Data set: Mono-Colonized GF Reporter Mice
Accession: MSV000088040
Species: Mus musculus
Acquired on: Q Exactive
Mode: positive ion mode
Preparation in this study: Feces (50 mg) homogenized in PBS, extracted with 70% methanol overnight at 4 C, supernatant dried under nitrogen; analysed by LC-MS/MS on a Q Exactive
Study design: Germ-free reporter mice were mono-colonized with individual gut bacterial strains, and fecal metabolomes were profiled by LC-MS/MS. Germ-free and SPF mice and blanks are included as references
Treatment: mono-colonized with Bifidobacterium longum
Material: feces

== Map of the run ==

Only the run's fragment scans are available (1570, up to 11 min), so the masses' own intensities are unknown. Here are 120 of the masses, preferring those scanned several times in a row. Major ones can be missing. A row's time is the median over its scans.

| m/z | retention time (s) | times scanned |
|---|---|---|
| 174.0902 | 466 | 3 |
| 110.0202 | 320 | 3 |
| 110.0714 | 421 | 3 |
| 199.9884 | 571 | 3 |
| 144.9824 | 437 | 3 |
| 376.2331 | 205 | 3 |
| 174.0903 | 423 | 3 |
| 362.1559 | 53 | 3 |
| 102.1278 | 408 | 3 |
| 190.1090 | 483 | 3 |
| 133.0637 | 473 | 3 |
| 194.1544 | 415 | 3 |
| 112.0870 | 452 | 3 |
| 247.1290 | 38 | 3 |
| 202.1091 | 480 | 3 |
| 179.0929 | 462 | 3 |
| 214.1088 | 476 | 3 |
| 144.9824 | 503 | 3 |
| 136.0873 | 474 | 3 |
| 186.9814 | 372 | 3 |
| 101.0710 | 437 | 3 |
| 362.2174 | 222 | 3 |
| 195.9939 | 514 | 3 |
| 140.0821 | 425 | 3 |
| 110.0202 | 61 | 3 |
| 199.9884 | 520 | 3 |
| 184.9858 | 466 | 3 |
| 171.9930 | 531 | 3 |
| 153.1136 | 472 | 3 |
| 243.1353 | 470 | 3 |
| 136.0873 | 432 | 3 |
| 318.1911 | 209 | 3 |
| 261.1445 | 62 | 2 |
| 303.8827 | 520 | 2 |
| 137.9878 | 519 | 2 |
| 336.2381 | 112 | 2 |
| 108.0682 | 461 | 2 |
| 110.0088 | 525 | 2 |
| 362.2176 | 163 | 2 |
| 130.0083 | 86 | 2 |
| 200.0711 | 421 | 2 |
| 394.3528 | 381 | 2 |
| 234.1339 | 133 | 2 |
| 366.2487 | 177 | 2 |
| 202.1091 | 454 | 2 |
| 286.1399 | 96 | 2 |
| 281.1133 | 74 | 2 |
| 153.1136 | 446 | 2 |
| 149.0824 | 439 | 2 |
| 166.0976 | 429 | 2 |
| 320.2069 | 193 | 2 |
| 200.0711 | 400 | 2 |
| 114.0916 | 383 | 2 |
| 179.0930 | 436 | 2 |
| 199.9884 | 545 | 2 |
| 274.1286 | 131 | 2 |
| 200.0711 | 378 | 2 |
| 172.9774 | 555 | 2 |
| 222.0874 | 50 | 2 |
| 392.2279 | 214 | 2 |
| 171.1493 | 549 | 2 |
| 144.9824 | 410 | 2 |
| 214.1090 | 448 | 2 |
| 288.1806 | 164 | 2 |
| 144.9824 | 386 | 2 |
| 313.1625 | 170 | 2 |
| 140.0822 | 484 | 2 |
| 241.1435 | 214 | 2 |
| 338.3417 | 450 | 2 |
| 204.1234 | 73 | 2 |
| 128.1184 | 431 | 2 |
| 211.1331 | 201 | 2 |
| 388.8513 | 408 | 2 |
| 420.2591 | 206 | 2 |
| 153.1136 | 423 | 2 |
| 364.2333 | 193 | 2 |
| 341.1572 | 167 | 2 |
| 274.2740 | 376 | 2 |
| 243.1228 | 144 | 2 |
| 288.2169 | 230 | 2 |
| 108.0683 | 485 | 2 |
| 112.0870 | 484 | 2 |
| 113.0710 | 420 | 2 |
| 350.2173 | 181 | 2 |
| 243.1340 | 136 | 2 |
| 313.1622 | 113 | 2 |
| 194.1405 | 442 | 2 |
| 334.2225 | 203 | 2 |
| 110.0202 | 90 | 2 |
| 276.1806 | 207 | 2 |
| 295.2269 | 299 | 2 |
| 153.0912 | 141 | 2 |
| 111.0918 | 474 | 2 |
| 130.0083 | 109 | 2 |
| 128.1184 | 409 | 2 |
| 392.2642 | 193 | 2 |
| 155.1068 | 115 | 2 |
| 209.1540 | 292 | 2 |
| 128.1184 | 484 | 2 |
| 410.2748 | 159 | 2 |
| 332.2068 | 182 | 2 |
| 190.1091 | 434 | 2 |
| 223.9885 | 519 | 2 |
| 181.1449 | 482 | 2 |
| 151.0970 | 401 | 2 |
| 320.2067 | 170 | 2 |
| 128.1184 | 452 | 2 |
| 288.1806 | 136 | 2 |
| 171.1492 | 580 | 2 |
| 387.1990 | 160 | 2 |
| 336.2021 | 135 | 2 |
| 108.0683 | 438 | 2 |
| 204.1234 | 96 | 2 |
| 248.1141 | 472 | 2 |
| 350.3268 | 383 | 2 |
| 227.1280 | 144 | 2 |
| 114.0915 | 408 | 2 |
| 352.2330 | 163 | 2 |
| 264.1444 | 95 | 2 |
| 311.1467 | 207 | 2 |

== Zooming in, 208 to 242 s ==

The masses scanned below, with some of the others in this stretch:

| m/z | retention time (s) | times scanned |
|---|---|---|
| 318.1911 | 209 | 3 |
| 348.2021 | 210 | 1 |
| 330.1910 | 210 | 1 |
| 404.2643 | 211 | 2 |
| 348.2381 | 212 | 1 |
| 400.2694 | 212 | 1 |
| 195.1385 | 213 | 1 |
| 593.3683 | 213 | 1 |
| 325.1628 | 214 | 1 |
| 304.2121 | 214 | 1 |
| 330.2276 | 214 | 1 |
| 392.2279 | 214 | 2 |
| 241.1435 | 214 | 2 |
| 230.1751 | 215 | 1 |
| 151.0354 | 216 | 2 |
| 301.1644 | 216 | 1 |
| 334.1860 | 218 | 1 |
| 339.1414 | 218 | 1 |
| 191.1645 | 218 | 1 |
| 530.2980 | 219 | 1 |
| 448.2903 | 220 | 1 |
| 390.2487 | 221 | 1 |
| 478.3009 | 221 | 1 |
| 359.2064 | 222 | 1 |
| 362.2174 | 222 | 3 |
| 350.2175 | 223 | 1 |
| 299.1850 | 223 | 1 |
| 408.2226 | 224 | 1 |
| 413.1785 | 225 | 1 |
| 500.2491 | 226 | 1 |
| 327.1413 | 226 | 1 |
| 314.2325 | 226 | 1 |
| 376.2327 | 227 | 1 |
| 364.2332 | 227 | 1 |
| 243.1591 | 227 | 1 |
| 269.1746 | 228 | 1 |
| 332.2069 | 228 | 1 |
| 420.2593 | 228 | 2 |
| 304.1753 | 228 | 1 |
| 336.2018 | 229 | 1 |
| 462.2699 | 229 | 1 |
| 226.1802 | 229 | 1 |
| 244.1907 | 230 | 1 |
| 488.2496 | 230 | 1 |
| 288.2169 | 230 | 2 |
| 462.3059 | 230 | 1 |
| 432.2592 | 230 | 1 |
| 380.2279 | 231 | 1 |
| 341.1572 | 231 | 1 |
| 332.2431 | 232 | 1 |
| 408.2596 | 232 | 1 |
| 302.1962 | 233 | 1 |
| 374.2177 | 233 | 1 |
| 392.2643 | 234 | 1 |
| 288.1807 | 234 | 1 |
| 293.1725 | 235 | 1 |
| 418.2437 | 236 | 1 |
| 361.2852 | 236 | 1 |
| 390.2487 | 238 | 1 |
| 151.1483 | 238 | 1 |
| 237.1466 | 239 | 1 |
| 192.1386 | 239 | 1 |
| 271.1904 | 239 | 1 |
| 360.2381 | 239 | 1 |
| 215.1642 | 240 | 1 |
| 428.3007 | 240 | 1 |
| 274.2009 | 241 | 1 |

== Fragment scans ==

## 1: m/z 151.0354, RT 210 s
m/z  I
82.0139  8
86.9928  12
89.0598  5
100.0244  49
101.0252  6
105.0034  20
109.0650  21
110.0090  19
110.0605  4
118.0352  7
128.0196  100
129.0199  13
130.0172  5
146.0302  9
Probably not a sample metabolite as such: magnesium adduct ion, MgC5H7N2O2+. (p = 0.79)

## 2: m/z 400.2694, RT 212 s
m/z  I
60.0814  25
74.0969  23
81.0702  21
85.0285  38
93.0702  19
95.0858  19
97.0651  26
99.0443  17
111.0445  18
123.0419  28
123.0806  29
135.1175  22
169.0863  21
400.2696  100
CAR 14:2;O2, C21H37NO6, [M+H]+; acylcarnitine by its class-specific fragments. The places of the oxygens and of any double bond are not determined.
Fragment ions:
- 400.2696 C21H38NO6+ precursor
- 169.0863 C9H13O3+
- 135.1175 C10H15+
- 123.0806 C8H11O+
- 111.0445 C6H7O2+
- 99.0443 C5H7O2+
- 97.0651 C6H9O+
- 95.0858 C7H11+
- 93.0702 C7H9+
- 85.0285 C4H5O2+
- 81.0702 C6H9+
- 74.0969 C4H12N+
- 60.0814 C3H10N+

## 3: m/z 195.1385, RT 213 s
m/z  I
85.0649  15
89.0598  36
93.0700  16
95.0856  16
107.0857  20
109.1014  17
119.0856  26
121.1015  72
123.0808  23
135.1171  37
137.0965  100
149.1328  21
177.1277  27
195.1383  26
Composition C12H19O2+; not identified further. (p = 1.00).
Fragment ions:
- 195.1383 C12H19O2+ precursor
- 177.1277 C12H17O+ (loss of H2O)
- 149.1328 C11H17+ (loss of CH2O2)
- 137.0965 C9H13O+ (loss of C3H6O)
- 135.1171 C10H15+ (loss of C2H4O2)
- 123.0808 C8H11O+ (loss of C4H8O)
- 121.1015 C9H13+ (loss of C3H6O2)
- 119.0856 C9H11+ (loss of C3H8O2)
- 109.1014 C8H13+ (loss of C4H6O2)
- 107.0857 C8H11+ (loss of C4H8O2)
- 95.0856 C7H11+
- 93.0700 C7H9+
- 85.0649 C5H9O+

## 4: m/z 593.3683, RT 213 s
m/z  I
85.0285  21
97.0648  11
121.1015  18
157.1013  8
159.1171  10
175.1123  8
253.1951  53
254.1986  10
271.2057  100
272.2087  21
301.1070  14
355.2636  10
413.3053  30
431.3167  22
Likely formula C33H52O9 ([M+H]+, ion C33H53O9+). (p = 0.88). Class: Steroids and steroid derivatives.
Fragment ions:
- 431.3167 C27H43O4+
- 413.3053 C27H41O3+
- 355.2636 C24H35O2+
- 301.1070 C17H17O5+
- 271.2057 C19H27O+
- 253.1951 C19H25+
- 175.1123 C12H15O+
- 159.1171 C12H15+
- 157.1013 C12H13+
- 121.1015 C9H13+
- 97.0648 C6H9O+
- 85.0285 C4H5O2+

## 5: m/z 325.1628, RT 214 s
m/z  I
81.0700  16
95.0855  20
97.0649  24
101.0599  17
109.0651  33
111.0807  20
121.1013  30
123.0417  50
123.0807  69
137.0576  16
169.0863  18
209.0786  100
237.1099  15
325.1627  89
By mass alone: 169.0863 C9H13O3+, 123.0807 C8H11O+, 121.1013 C9H13+, 111.0807 C7H11O+, 109.0651 C7H9O+, 101.0599 C5H9O2+, 97.0649 C6H9O+, 95.0855 C7H11+, 81.0700 C6H9+. No confident formula. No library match.

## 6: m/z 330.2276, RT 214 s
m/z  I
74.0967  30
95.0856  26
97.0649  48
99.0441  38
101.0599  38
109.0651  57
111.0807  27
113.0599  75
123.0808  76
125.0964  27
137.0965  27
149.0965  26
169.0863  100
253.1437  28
Best ion formula, uncertain: C17H32NO5+. (p = 0.82).
Fragment ions:
- 253.1437 C14H21O4+
- 169.0863 C9H13O3+
- 149.0965 C10H13O+
- 137.0965 C9H13O+
- 125.0964 C8H13O+
- 123.0808 C8H11O+
- 113.0599 C6H9O2+
- 111.0807 C7H11O+
- 109.0651 C7H9O+
- 101.0599 C5H9O2+
- 99.0441 C5H7O2+
- 97.0649 C6H9O+
- 95.0856 C7H11+

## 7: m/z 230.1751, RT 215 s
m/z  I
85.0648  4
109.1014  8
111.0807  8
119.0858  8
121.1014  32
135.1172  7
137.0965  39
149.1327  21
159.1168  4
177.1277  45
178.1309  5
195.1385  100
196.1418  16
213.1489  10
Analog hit: 2-((1S)-1-Hydroxypentyl)-4-methoxy-2,3-dihydropyran-6-one | CCCCC(O)C1CC(OC)=CC(=O)O1 | [M+NH4]+ | delta -1.9793 | +CH2 -O. 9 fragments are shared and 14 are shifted. Ion C12H24NO3+, neutral C12H20O3. Treat the relationship as a lead only.
Fragment ions:
- 213.1489 C12H21O3+ (loss of NH3)
- 195.1385 C12H19O2+ (loss of H2O + NH3)
- 177.1277 C12H17O+ (loss of 2 H2O + NH3)
- 149.1327 C11H17+
- 137.0965 C9H13O+
- 135.1172 C10H15+
- 121.1014 C9H13+
- 119.0858 C9H11+
- 111.0807 C7H11O+
- 109.1014 C8H13+
- 85.0648 C5H9O+

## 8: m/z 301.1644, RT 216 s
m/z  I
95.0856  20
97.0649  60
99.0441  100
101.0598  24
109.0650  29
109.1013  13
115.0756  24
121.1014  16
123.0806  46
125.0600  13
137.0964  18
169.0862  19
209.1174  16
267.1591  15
Composition C15H25O6+; not identified further. (p = 0.92).
Fragment ions:
- 209.1174 C12H17O3+ (loss of C3H8O3)
- 169.0862 C9H13O3+
- 137.0964 C9H13O+
- 125.0600 C7H9O2+
- 123.0806 C8H11O+
- 121.1014 C9H13+
- 115.0756 C6H11O2+
- 109.1013 C8H13+
- 109.0650 C7H9O+
- 101.0598 C5H9O2+
- 99.0441 C5H7O2+
- 97.0649 C6H9O+
- 95.0856 C7H11+

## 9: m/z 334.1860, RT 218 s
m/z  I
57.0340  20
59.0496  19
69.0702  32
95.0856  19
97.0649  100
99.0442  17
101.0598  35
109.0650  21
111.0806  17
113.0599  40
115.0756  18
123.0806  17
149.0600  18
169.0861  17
Likely formula C15H24O7 ([M+NH4]+, ion C15H28NO7+). (p = 0.91).
Fragment ions:
- 169.0861 C9H13O3+
- 149.0600 C9H9O2+
- 123.0806 C8H11O+
- 115.0756 C6H11O2+
- 113.0599 C6H9O2+
- 111.0806 C7H11O+
- 109.0650 C7H9O+
- 101.0598 C5H9O2+
- 99.0442 C5H7O2+
- 97.0649 C6H9O+
- 95.0856 C7H11+
- 69.0702 C5H9+
- 59.0496 C3H7O+
- 57.0340 C3H5O+
Ranked candidates for C15H24O7 [M+NH4]+:
- CC1(C)OCC(C2OC(C)(C)OC2C2OC(C)(C)OC2=O)O1: 11%
- something else: 89%

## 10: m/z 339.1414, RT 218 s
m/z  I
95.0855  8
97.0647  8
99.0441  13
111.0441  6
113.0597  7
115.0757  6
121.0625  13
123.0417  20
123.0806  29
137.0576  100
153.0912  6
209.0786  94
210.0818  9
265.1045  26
Appears at about the same time as scan 9, and the two masses fit one molecule, C15H24O7, as [M+NH4]+ there and [M+Na]+ here. So this ion is probably C15H24NaO7+.
Fragment ions:
- 265.1045 C12H18NaO5+ (loss of C3H6O2)
- 209.0786 C9H14NaO4+
- 153.0912 C9H13O2+
- 137.0576 C6H10NaO2+
- 123.0806 C8H11O+
- 123.0417 C5H8NaO2+
- 121.0625 C6H10NaO+
- 115.0757 C6H11O2+
- 113.0597 C6H9O2+
- 111.0441 C6H7O2+
- 99.0441 C5H7O2+
- 97.0647 C6H9O+
- 95.0855 C7H11+

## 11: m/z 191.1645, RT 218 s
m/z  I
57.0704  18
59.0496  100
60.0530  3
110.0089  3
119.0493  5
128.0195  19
Likely formula C10H22O3 ([M+H]+, ion C10H23O3+). (p = 0.90). Class: Organooxygen compounds.
Fragment ions:
- 59.0496 C3H7O+
- 57.0704 C4H9+
Ranked candidates for C10H22O3 [M+H]+:
- 1-(1-butoxypropan-2-yloxy)propan-2-ol, CCCCOCC(C)OCC(C)O: 27%
- 2-(2-butoxypropoxy)propan-1-ol, CCCCOC(C)COC(C)CO: 5%
- 3-(3-butoxypropoxy)propan-1-ol, CCCCOCCCOCCCO (in silico): 3%
- 1-(2-butoxypropoxy)propan-2-ol, CCCCOC(C)COCC(C)O: 3%
- something else: 62%

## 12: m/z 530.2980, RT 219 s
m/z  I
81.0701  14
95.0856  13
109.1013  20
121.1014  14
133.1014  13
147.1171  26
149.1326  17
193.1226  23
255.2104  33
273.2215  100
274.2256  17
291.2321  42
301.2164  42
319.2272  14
By mass alone: 149.1326 C11H17+, 147.1171 C11H15+, 133.1014 C10H13+, 121.1014 C9H13+, 109.1013 C8H13+, 95.0856 C7H11+, 81.0701 C6H9+. Formula candidates: C26H44NO10+ 0.12. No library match.

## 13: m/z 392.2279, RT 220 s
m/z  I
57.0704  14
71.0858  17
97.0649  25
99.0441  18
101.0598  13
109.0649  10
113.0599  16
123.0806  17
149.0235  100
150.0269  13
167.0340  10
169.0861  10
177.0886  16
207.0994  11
Best ion formula, uncertain: C18H34NO8+. (p = 0.76).
Fragment ions:
- 169.0861 C9H13O3+
- 167.0340 C8H7O4+
- 149.0235 C8H5O3+
- 123.0806 C8H11O+
- 113.0599 C6H9O2+
- 109.0649 C7H9O+
- 101.0598 C5H9O2+
- 99.0441 C5H7O2+
- 97.0649 C6H9O+
- 71.0858 C5H11+
- 57.0704 C4H9+

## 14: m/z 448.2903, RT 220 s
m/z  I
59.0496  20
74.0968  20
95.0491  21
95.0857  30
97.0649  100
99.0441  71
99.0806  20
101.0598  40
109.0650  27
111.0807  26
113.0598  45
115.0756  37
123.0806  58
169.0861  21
Composition C22H42NO8+; not identified further. (p = 0.97).
Fragment ions:
- 169.0861 C9H13O3+
- 123.0806 C8H11O+
- 115.0756 C6H11O2+
- 113.0598 C6H9O2+
- 111.0807 C7H11O+
- 109.0650 C7H9O+
- 101.0598 C5H9O2+
- 99.0806 C6H11O+
- 99.0441 C5H7O2+
- 97.0649 C6H9O+
- 95.0857 C7H11+
- 95.0491 C6H7O+
- 59.0496 C3H7O+

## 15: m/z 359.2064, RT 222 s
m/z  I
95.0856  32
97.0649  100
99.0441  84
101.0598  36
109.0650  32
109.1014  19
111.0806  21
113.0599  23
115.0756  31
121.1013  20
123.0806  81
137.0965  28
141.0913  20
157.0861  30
Composition C18H31O7+; not identified further. (p = 0.90).
Fragment ions:
- 157.0861 C8H13O3+
- 141.0913 C8H13O2+
- 137.0965 C9H13O+
- 123.0806 C8H11O+
- 121.1013 C9H13+
- 115.0756 C6H11O2+
- 113.0599 C6H9O2+
- 111.0806 C7H11O+
- 109.1014 C8H13+
- 109.0650 C7H9O+
- 101.0598 C5H9O2+
- 99.0441 C5H7O2+
- 97.0649 C6H9O+
- 95.0856 C7H11+

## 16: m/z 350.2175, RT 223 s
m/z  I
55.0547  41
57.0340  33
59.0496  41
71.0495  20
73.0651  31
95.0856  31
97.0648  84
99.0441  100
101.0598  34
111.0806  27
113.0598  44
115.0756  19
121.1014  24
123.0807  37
Likely formula C16H28O7 ([M+NH4]+, ion C16H32NO7+). (p = 0.93).
Fragment ions:
- 123.0807 C8H11O+
- 121.1014 C9H13+
- 115.0756 C6H11O2+
- 113.0598 C6H9O2+
- 111.0806 C7H11O+
- 101.0598 C5H9O2+
- 99.0441 C5H7O2+
- 97.0648 C6H9O+
- 95.0856 C7H11+
- 73.0651 C4H9O+
- 71.0495 C4H7O+
- 59.0496 C3H7O+
- 57.0340 C3H5O+
- 55.0547 C4H7+

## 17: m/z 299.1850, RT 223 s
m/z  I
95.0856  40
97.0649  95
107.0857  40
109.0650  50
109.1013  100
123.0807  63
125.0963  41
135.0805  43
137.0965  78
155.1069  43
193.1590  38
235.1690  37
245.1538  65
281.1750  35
Composition C16H27O5+; not identified further. (p = 0.99).
Fragment ions:
- 281.1750 C16H25O4+ (loss of H2O)
- 245.1538 C16H21O2+ (loss of 3 H2O)
- 235.1690 C15H23O2+ (loss of CH2O2 + H2O)
- 193.1590 C13H21O+
- 155.1069 C9H15O2+
- 137.0965 C9H13O+
- 135.0805 C9H11O+
- 125.0963 C8H13O+
- 123.0807 C8H11O+
- 109.1013 C8H13+
- 109.0650 C7H9O+
- 107.0857 C8H11+
- 97.0649 C6H9O+
- 95.0856 C7H11+

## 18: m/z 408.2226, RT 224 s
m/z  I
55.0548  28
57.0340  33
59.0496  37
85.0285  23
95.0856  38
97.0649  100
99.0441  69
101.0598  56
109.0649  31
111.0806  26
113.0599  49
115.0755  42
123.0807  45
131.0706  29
Likely formula C18H30O9 ([M+NH4]+, ion C18H34NO9+). (p = 0.98).
Fragment ions:
- 131.0706 C6H11O3+
- 123.0807 C8H11O+
- 115.0755 C6H11O2+
- 113.0599 C6H9O2+
- 111.0806 C7H11O+
- 109.0649 C7H9O+
- 101.0598 C5H9O2+
- 99.0441 C5H7O2+
- 97.0649 C6H9O+
- 95.0856 C7H11+
- 85.0285 C4H5O2+
- 59.0496 C3H7O+
- 57.0340 C3H5O+
- 55.0548 C4H7+

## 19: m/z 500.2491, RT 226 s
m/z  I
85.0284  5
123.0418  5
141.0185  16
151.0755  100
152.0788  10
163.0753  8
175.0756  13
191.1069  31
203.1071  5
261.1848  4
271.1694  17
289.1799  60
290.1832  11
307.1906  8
Likely formula C24H34O10 ([M+NH4]+, ion C24H38NO10+). (p = 0.99).
Fragment ions:
- 307.1906 C18H27O4+
- 289.1799 C18H25O3+
- 271.1694 C18H23O2+
- 261.1848 C17H25O2+
- 203.1071 C13H15O2+
- 191.1069 C12H15O2+
- 175.0756 C11H11O2+
- 163.0753 C10H11O2+
- 151.0755 C9H11O2+
- 141.0185 C6H5O4+
- 85.0284 C4H5O2+

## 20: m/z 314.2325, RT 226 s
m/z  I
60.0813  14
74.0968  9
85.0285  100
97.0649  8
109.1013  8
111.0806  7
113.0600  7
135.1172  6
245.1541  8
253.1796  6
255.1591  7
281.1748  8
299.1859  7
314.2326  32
acylcarnitine; CAR 10:1; C17H31NO4; [M+H]+. Double-bond position and branching are not determined.
Fragment ions:
- 314.2326 C17H32NO4+ precursor
- 255.1591 C14H23O4+ (loss of C3H9N)
- 253.1796 C15H25O3+ (loss of C2H7NO)
- 135.1172 C10H15+
- 113.0600 C6H9O2+
- 111.0806 C7H11O+
- 109.1013 C8H13+
- 97.0649 C6H9O+
- 85.0285 C4H5O2+
- 74.0968 C4H12N+
- 60.0813 C3H10N+

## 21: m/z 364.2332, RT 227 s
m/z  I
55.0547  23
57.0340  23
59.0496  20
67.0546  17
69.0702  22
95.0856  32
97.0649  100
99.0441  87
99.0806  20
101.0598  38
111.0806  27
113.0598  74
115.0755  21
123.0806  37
Likely formula C17H30O7 ([M+NH4]+, ion C17H34NO7+). (p = 0.97).
Fragment ions:
- 123.0806 C8H11O+
- 115.0755 C6H11O2+
- 113.0598 C6H9O2+
- 111.0806 C7H11O+
- 101.0598 C5H9O2+
- 99.0806 C6H11O+
- 99.0441 C5H7O2+
- 97.0649 C6H9O+
- 95.0856 C7H11+
- 69.0702 C5H9+
- 67.0546 C5H7+
- 59.0496 C3H7O+
- 57.0340 C3H5O+
- 55.0547 C4H7+

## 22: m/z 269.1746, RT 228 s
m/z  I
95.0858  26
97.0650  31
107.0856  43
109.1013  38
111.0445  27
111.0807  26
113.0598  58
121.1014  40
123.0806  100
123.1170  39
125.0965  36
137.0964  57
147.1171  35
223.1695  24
Composition C15H25O4+; not identified further. (p = 1.00).
Fragment ions:
- 223.1695 C14H23O2+ (loss of CH2O2)
- 147.1171 C11H15+
- 137.0964 C9H13O+
- 125.0965 C8H13O+
- 123.1170 C9H15+
- 123.0806 C8H11O+
- 121.1014 C9H13+
- 113.0598 C6H9O2+
- 111.0807 C7H11O+
- 111.0445 C6H7O2+
- 109.1013 C8H13+
- 107.0856 C8H11+
- 97.0650 C6H9O+
- 95.0858 C7H11+

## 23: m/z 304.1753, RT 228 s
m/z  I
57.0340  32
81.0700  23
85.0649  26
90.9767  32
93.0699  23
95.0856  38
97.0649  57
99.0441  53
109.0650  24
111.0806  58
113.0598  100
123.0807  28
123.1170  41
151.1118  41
Likely formula C14H22O6 ([M+NH4]+, ion C14H26NO6+). (p = 0.91).
Fragment ions:
- 151.1118 C10H15O+
- 123.1170 C9H15+
- 123.0807 C8H11O+
- 113.0598 C6H9O2+
- 111.0806 C7H11O+
- 109.0650 C7H9O+
- 99.0441 C5H7O2+
- 97.0649 C6H9O+
- 95.0856 C7H11+
- 93.0699 C7H9+
- 85.0649 C5H9O+
- 81.0700 C6H9+
- 57.0340 C3H5O+

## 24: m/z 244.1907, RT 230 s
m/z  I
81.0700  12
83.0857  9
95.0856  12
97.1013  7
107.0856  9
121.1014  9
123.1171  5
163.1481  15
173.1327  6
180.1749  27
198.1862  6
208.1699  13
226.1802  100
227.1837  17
Likely formula C13H25NO3 ([M+H]+, ion C13H26NO3+). (p = 0.97). Class: Fatty Acyls.
Fragment ions:
- 226.1802 C13H24NO2+ (loss of H2O)
- 208.1699 C13H22NO+ (loss of 2 H2O)
- 198.1862 C12H24NO+ (loss of CH2O2)
- 180.1749 C12H22N+ (loss of CH2O2 + H2O)
- 173.1327 C13H17+
- 163.1481 C12H19+
- 123.1171 C9H15+
- 121.1014 C9H13+
- 107.0856 C8H11+
- 97.1013 C7H13+
- 95.0856 C7H11+
- 83.0857 C6H11+
- 81.0700 C6H9+
Ranked candidates for C13H25NO3 [M+H]+:
- 13-amino-13-oxotridecanoic acid, NC(=O)CCCCCCCCCCCC(=O)O (in silico): 21%
- something else: 79%

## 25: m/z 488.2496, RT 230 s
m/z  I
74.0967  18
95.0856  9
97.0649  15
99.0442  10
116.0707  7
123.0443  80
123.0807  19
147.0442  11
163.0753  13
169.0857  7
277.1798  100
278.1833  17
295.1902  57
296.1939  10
Likely formula C23H34O10 ([M+NH4]+, ion C23H38NO10+). (p = 0.99).
Fragment ions:
- 295.1902 C17H27O4+
- 277.1798 C17H25O3+
- 169.0857 C9H13O3+
- 163.0753 C10H11O2+
- 147.0442 C9H7O2+
- 123.0807 C8H11O+
- 123.0443 C7H7O2+
- 99.0442 C5H7O2+
- 97.0649 C6H9O+
- 95.0856 C7H11+

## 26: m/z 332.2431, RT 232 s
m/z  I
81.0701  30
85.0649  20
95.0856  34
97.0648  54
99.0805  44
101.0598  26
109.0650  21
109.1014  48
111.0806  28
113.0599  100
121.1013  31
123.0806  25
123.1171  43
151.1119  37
Composition C17H34NO5+; not identified further. This ion alone may not settle the call. (p = 0.95).
Fragment ions:
- 151.1119 C10H15O+
- 123.1171 C9H15+
- 123.0806 C8H11O+
- 121.1013 C9H13+
- 113.0599 C6H9O2+
- 111.0806 C7H11O+
- 109.1014 C8H13+
- 109.0650 C7H9O+
- 101.0598 C5H9O2+
- 99.0805 C6H11O+
- 97.0648 C6H9O+
- 95.0856 C7H11+
- 85.0649 C5H9O+
- 81.0701 C6H9+

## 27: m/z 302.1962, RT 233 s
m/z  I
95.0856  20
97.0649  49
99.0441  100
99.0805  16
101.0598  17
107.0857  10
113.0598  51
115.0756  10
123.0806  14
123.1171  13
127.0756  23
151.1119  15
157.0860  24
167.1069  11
Composition C15H28NO5+; not identified further. (p = 0.97).
Fragment ions:
- 167.1069 C10H15O2+
- 157.0860 C8H13O3+
- 151.1119 C10H15O+
- 127.0756 C7H11O2+
- 123.1171 C9H15+
- 123.0806 C8H11O+
- 115.0756 C6H11O2+
- 113.0598 C6H9O2+
- 107.0857 C8H11+
- 101.0598 C5H9O2+
- 99.0805 C6H11O+
- 99.0441 C5H7O2+
- 97.0649 C6H9O+
- 95.0856 C7H11+

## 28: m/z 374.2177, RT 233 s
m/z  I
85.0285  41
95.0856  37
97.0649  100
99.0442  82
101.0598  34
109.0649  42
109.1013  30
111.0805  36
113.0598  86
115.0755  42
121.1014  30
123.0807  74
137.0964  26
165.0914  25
Composition C18H32NO7+; not identified further. (p = 0.93).
Fragment ions:
- 165.0914 C10H13O2+
- 137.0964 C9H13O+
- 123.0807 C8H11O+
- 121.1014 C9H13+
- 115.0755 C6H11O2+
- 113.0598 C6H9O2+
- 111.0805 C7H11O+
- 109.1013 C8H13+
- 109.0649 C7H9O+
- 101.0598 C5H9O2+
- 99.0442 C5H7O2+
- 97.0649 C6H9O+
- 95.0856 C7H11+
- 85.0285 C4H5O2+

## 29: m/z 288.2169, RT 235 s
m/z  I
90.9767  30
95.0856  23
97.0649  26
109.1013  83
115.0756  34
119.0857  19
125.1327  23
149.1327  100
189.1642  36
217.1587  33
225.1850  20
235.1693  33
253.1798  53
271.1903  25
Composition C15H30NO4+; not identified further. (p = 1.00).
Fragment ions:
- 271.1903 C15H27O4+ (loss of NH3)
- 253.1798 C15H25O3+ (loss of H2O + NH3)
- 235.1693 C15H23O2+ (loss of 2 H2O + NH3)
- 225.1850 C14H25O2+ (loss of CH5NO2)
- 217.1587 C15H21O+
- 189.1642 C14H21+
- 149.1327 C11H17+
- 125.1327 C9H17+
- 119.0857 C9H11+
- 115.0756 C6H11O2+
- 109.1013 C8H13+
- 97.0649 C6H9O+
- 95.0856 C7H11+

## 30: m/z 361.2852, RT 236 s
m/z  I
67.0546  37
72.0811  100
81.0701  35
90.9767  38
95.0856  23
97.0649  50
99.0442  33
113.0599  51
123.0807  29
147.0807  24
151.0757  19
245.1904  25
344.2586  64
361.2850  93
Likely formula C22H36N2O2 ([M+H]+, ion C22H37N2O2+). (p = 0.86).
Fragment ions:
- 361.2850 C22H37N2O2+ precursor
- 344.2586 C22H34NO2+ (loss of NH3)
- 245.1904 C17H25O+
- 151.0757 C9H11O2+
- 147.0807 C10H11O+
- 123.0807 C8H11O+
- 113.0599 C6H9O2+
- 99.0442 C5H7O2+
- 97.0649 C6H9O+
- 95.0856 C7H11+
- 81.0701 C6H9+
- 72.0811 C4H10N+
- 67.0546 C5H7+

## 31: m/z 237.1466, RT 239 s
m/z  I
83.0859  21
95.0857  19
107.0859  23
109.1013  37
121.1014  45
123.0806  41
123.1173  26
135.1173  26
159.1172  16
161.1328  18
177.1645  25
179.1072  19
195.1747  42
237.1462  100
Likely formula C12H22O3 ([M+Na]+, ion C12H22NaO3+). This ion alone may not settle the call. (p = 0.91).
Fragment ions:
- 237.1462 C12H22NaO3+ precursor
- 161.1328 C12H17+
- 159.1172 C12H15+
- 135.1173 C10H15+
- 123.1173 C9H15+
- 123.0806 C8H11O+
- 121.1014 C9H13+
- 109.1013 C8H13+
- 107.0859 C8H11+
- 95.0857 C7H11+
- 83.0859 C6H11+

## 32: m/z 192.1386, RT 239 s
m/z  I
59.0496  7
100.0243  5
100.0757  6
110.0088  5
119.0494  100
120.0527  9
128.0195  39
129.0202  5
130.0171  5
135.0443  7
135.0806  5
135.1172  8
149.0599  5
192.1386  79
Composition C12H18NO+; not identified further. (p = 1.00). Class: Benzene and substituted derivatives.
Fragment ions:
- 192.1386 C12H18NO+ precursor
- 135.1172 C10H15+ (loss of C2H3NO)
- 135.0806 C9H11O+ (loss of C3H7N)
- 119.0494 C8H7O+ (loss of C4H11N)
- 100.0757 C5H10NO+ (loss of C7H8)
- 59.0496 C3H7O+

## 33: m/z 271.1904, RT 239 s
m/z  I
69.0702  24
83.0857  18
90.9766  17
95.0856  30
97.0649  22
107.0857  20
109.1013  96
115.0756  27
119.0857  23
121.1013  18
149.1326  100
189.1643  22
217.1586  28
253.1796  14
Composition C15H27O4+; not identified further. (p = 1.00).
Fragment ions:
- 253.1796 C15H25O3+ (loss of H2O)
- 217.1586 C15H21O+ (loss of 3 H2O)
- 189.1643 C14H21+
- 149.1326 C11H17+
- 121.1013 C9H13+
- 119.0857 C9H11+
- 115.0756 C6H11O2+
- 109.1013 C8H13+
- 107.0857 C8H11+
- 97.0649 C6H9O+
- 95.0856 C7H11+
- 83.0857 C6H11+
- 69.0702 C5H9+

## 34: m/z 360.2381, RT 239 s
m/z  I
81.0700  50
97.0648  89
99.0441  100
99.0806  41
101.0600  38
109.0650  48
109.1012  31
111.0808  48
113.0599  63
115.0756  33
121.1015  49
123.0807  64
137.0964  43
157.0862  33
Composition C18H34NO6+; not identified further. (p = 0.93).
Fragment ions:
- 157.0862 C8H13O3+
- 137.0964 C9H13O+
- 123.0807 C8H11O+
- 121.1015 C9H13+
- 115.0756 C6H11O2+
- 113.0599 C6H9O2+
- 111.0808 C7H11O+
- 109.1012 C8H13+
- 109.0650 C7H9O+
- 101.0600 C5H9O2+
- 99.0806 C6H11O+
- 99.0441 C5H7O2+
- 97.0648 C6H9O+
- 81.0700 C6H9+

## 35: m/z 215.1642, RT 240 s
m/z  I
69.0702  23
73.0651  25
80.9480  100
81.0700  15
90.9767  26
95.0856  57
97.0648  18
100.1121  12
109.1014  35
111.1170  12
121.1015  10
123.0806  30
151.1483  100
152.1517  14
Comes out with scan 31, and the two masses fit one molecule, C12H22O3, as [M+Na]+ there and [M+H]+ here. The ion is then C12H23O3+.
Fragment ions:
- 151.1483 C11H19+ (loss of CH2O2 + H2O)
- 121.1015 C9H13+
- 111.1170 C8H15+
- 109.1014 C8H13+
- 97.0648 C6H9O+
- 95.0856 C7H11+
- 81.0700 C6H9+
- 73.0651 C4H9O+
- 69.0702 C5H9+

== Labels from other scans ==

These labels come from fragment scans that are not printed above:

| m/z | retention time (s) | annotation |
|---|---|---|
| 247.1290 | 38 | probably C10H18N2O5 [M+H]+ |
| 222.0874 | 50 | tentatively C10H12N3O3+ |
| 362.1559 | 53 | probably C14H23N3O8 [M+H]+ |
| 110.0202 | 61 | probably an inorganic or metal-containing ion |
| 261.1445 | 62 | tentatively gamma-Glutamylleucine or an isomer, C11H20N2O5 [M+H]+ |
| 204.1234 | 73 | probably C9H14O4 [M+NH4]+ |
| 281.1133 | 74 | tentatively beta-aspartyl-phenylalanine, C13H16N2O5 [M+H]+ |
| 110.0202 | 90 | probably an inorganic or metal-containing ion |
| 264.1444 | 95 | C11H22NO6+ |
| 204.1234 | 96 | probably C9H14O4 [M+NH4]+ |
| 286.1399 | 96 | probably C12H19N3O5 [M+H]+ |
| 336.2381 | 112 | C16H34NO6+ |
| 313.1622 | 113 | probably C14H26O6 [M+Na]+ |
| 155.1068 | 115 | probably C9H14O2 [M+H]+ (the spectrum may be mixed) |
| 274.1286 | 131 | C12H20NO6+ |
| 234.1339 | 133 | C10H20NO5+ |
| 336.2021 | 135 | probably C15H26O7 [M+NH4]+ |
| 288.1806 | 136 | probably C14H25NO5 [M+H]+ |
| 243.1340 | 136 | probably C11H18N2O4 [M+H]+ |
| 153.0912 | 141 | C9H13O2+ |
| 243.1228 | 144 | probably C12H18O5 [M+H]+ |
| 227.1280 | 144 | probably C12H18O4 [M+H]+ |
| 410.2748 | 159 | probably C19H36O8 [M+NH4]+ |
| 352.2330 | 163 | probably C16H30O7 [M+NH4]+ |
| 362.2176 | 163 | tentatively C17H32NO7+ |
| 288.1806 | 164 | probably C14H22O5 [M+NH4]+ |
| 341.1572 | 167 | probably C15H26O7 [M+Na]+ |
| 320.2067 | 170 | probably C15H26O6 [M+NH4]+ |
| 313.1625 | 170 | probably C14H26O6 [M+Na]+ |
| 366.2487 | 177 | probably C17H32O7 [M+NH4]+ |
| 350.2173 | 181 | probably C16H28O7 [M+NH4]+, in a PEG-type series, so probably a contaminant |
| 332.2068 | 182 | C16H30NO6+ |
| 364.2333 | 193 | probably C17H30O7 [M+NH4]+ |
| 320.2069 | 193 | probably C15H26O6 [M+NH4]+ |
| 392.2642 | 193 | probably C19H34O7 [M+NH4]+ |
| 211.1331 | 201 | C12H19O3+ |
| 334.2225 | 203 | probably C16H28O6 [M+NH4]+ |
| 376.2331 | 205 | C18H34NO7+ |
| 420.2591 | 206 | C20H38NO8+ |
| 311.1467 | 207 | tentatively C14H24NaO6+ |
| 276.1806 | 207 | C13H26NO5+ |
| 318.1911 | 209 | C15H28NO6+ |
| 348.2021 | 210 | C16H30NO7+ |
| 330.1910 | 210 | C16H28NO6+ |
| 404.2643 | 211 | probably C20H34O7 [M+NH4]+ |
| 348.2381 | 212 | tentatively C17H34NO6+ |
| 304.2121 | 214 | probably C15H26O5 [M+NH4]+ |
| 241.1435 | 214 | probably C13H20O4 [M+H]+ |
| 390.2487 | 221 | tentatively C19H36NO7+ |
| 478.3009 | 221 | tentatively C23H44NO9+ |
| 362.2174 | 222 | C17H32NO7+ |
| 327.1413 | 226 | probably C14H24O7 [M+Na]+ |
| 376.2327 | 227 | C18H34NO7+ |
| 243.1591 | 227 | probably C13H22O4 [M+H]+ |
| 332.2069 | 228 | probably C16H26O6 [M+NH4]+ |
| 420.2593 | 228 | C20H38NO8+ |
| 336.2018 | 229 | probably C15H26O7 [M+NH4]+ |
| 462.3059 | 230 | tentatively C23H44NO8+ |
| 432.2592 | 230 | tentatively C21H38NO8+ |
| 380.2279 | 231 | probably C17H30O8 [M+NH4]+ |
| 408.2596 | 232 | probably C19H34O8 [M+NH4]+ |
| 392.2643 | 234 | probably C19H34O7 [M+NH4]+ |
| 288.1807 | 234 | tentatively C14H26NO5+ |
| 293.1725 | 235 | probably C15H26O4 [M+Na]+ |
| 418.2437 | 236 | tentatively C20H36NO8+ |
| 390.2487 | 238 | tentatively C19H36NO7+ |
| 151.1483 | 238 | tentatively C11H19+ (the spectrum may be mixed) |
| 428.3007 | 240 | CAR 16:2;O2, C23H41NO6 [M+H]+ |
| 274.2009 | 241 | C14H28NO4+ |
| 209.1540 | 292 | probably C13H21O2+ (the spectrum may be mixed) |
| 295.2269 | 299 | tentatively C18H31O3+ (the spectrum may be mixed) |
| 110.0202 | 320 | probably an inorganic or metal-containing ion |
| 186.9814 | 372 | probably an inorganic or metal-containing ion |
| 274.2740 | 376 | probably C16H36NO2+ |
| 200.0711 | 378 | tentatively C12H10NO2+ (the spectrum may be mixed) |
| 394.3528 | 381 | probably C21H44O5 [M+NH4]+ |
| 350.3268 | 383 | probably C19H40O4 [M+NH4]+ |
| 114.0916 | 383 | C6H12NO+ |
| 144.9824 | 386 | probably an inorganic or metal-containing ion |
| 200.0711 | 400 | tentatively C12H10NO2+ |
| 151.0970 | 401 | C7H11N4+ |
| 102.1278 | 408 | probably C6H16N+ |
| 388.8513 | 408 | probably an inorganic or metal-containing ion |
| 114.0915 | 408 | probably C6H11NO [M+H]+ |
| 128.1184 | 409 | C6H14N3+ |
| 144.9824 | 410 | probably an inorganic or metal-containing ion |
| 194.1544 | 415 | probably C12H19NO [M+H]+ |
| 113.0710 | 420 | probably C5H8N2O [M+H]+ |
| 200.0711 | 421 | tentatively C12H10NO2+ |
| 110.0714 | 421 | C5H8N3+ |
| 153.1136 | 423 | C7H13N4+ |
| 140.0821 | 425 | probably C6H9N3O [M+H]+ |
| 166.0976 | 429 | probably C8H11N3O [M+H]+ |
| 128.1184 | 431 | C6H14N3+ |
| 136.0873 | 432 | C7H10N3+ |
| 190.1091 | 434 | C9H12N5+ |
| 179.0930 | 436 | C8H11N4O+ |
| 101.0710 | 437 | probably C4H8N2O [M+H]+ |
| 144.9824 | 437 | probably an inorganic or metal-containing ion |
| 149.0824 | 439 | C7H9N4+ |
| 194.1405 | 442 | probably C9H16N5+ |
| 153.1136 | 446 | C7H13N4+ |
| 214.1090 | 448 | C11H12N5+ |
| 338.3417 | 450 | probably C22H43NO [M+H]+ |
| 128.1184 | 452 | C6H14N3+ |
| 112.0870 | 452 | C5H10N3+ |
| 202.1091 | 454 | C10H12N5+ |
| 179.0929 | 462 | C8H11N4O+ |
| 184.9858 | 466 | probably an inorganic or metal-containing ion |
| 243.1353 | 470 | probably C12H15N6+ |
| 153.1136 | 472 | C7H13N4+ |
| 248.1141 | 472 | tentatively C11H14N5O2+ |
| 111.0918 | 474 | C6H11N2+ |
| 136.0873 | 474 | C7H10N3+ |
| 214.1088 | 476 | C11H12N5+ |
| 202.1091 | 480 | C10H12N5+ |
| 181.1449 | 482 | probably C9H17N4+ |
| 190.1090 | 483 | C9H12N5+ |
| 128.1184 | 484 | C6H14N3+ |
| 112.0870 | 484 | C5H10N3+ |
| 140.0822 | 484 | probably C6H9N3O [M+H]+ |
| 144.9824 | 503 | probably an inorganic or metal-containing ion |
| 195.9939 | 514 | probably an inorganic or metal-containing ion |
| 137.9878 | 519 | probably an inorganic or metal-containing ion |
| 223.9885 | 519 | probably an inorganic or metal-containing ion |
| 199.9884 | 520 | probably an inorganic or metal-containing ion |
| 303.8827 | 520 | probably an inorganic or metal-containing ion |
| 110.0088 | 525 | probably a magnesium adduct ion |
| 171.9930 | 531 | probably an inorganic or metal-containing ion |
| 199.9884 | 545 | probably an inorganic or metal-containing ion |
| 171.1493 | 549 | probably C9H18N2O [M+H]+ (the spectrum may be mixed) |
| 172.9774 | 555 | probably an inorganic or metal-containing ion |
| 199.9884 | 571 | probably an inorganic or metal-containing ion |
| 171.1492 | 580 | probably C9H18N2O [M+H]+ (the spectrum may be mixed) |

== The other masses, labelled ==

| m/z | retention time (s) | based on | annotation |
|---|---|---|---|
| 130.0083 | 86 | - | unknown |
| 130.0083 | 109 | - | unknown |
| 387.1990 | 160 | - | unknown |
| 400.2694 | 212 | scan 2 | CAR 14:2;O2, C21H37NO6 [M+H]+ |
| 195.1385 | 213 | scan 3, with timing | probably [M+H-H2O]+ of the molecule that gives 230.1751 (C12H20O3) |
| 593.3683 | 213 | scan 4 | probably C33H52O9 [M+H]+ |
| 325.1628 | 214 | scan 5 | unknown |
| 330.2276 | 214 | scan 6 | tentatively C17H32NO5+ |
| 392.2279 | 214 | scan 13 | tentatively C18H34NO8+ |
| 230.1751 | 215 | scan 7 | probably C12H20O3 [M+NH4]+ |
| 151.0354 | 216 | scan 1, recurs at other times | probably a magnesium adduct ion (perhaps background, or a peak's tail) |
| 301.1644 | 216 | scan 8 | C15H25O6+ |
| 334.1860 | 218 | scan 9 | probably C15H24O7 [M+NH4]+ |
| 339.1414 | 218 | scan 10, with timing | probably [M+Na]+ of the molecule that gives 334.1860 (C15H24O7) |
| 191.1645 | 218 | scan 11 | probably C10H22O3 [M+H]+ |
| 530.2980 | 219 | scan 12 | unknown |
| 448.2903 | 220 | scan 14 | C22H42NO8+ |
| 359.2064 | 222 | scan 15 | C18H31O7+ |
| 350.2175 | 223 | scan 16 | probably C16H28O7 [M+NH4]+ |
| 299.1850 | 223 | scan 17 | C16H27O5+ |
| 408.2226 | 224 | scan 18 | probably C18H30O9 [M+NH4]+ |
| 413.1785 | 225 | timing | probably [M+Na]+ of the molecule that gives 408.2226 (C18H30O9) |
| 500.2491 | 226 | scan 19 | probably C24H34O10 [M+NH4]+ |
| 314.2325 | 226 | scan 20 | CAR 10:1, C17H31NO4 [M+H]+ |
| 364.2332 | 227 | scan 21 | probably C17H30O7 [M+NH4]+ |
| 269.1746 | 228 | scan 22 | C15H25O4+ |
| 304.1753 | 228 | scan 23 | probably C14H22O6 [M+NH4]+ |
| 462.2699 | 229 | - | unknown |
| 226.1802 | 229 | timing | probably [M+H-H2O]+ of the molecule that gives 244.1907 (C13H25NO3) |
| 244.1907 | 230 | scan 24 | probably C13H25NO3 [M+H]+ |
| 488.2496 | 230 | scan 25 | probably C23H34O10 [M+NH4]+ |
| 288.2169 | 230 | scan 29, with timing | probably [M+NH4]+ of the molecule that gives 293.1725 (C15H26O4) |
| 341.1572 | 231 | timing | probably [M+Na]+ of the molecule that gives 336.2018 (C15H26O7) |
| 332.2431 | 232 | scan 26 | probably C17H34NO5+ |
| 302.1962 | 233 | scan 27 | C15H28NO5+ |
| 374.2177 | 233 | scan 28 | C18H32NO7+ |
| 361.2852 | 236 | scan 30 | probably C22H36N2O2 [M+H]+ |
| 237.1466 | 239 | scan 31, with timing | probably [M+Na]+ of the molecule that gives 215.1642 (C12H22O3) |
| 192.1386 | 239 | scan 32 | C12H18NO+ |
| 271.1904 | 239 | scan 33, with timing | probably [M+H]+ of the molecule that gives 293.1725 (C15H26O4) |
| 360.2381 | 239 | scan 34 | C18H34NO6+ |
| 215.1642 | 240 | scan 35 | probably C12H22O3 [M+H]+ |
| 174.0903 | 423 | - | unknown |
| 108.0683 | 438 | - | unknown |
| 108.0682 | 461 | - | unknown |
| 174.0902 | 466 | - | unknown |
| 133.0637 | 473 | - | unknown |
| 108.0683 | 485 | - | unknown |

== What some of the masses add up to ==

- At 215 s, 2 masses probably come from one molecule, C12H20O3: 230.1751 [M+NH4]+ and 195.1385 [M+H-H2O]+.
- At 218 s, 2 masses probably come from one molecule, C15H24O7: 334.1860 [M+NH4]+ and 339.1414 [M+Na]+.
- At 224 s, 2 masses probably come from one molecule, C18H30O9: 408.2226 [M+NH4]+ and 413.1785 [M+Na]+.
- At 229 s, 2 masses probably come from one molecule, C15H26O7: 336.2018 [M+NH4]+ and 341.1572 [M+Na]+.
- At 230 s, 2 masses probably come from one molecule, C13H25NO3: 244.1907 [M+H]+ and 226.1802 [M+H-H2O]+.
- At 235 s, 3 masses probably come from one molecule, C15H26O4: 293.1725 [M+Na]+, 271.1904 [M+H]+ and 288.2169 [M+NH4]+.
- At 240 s, 2 masses probably come from one molecule, C12H22O3: 215.1642 [M+H]+ and 237.1466 [M+Na]+.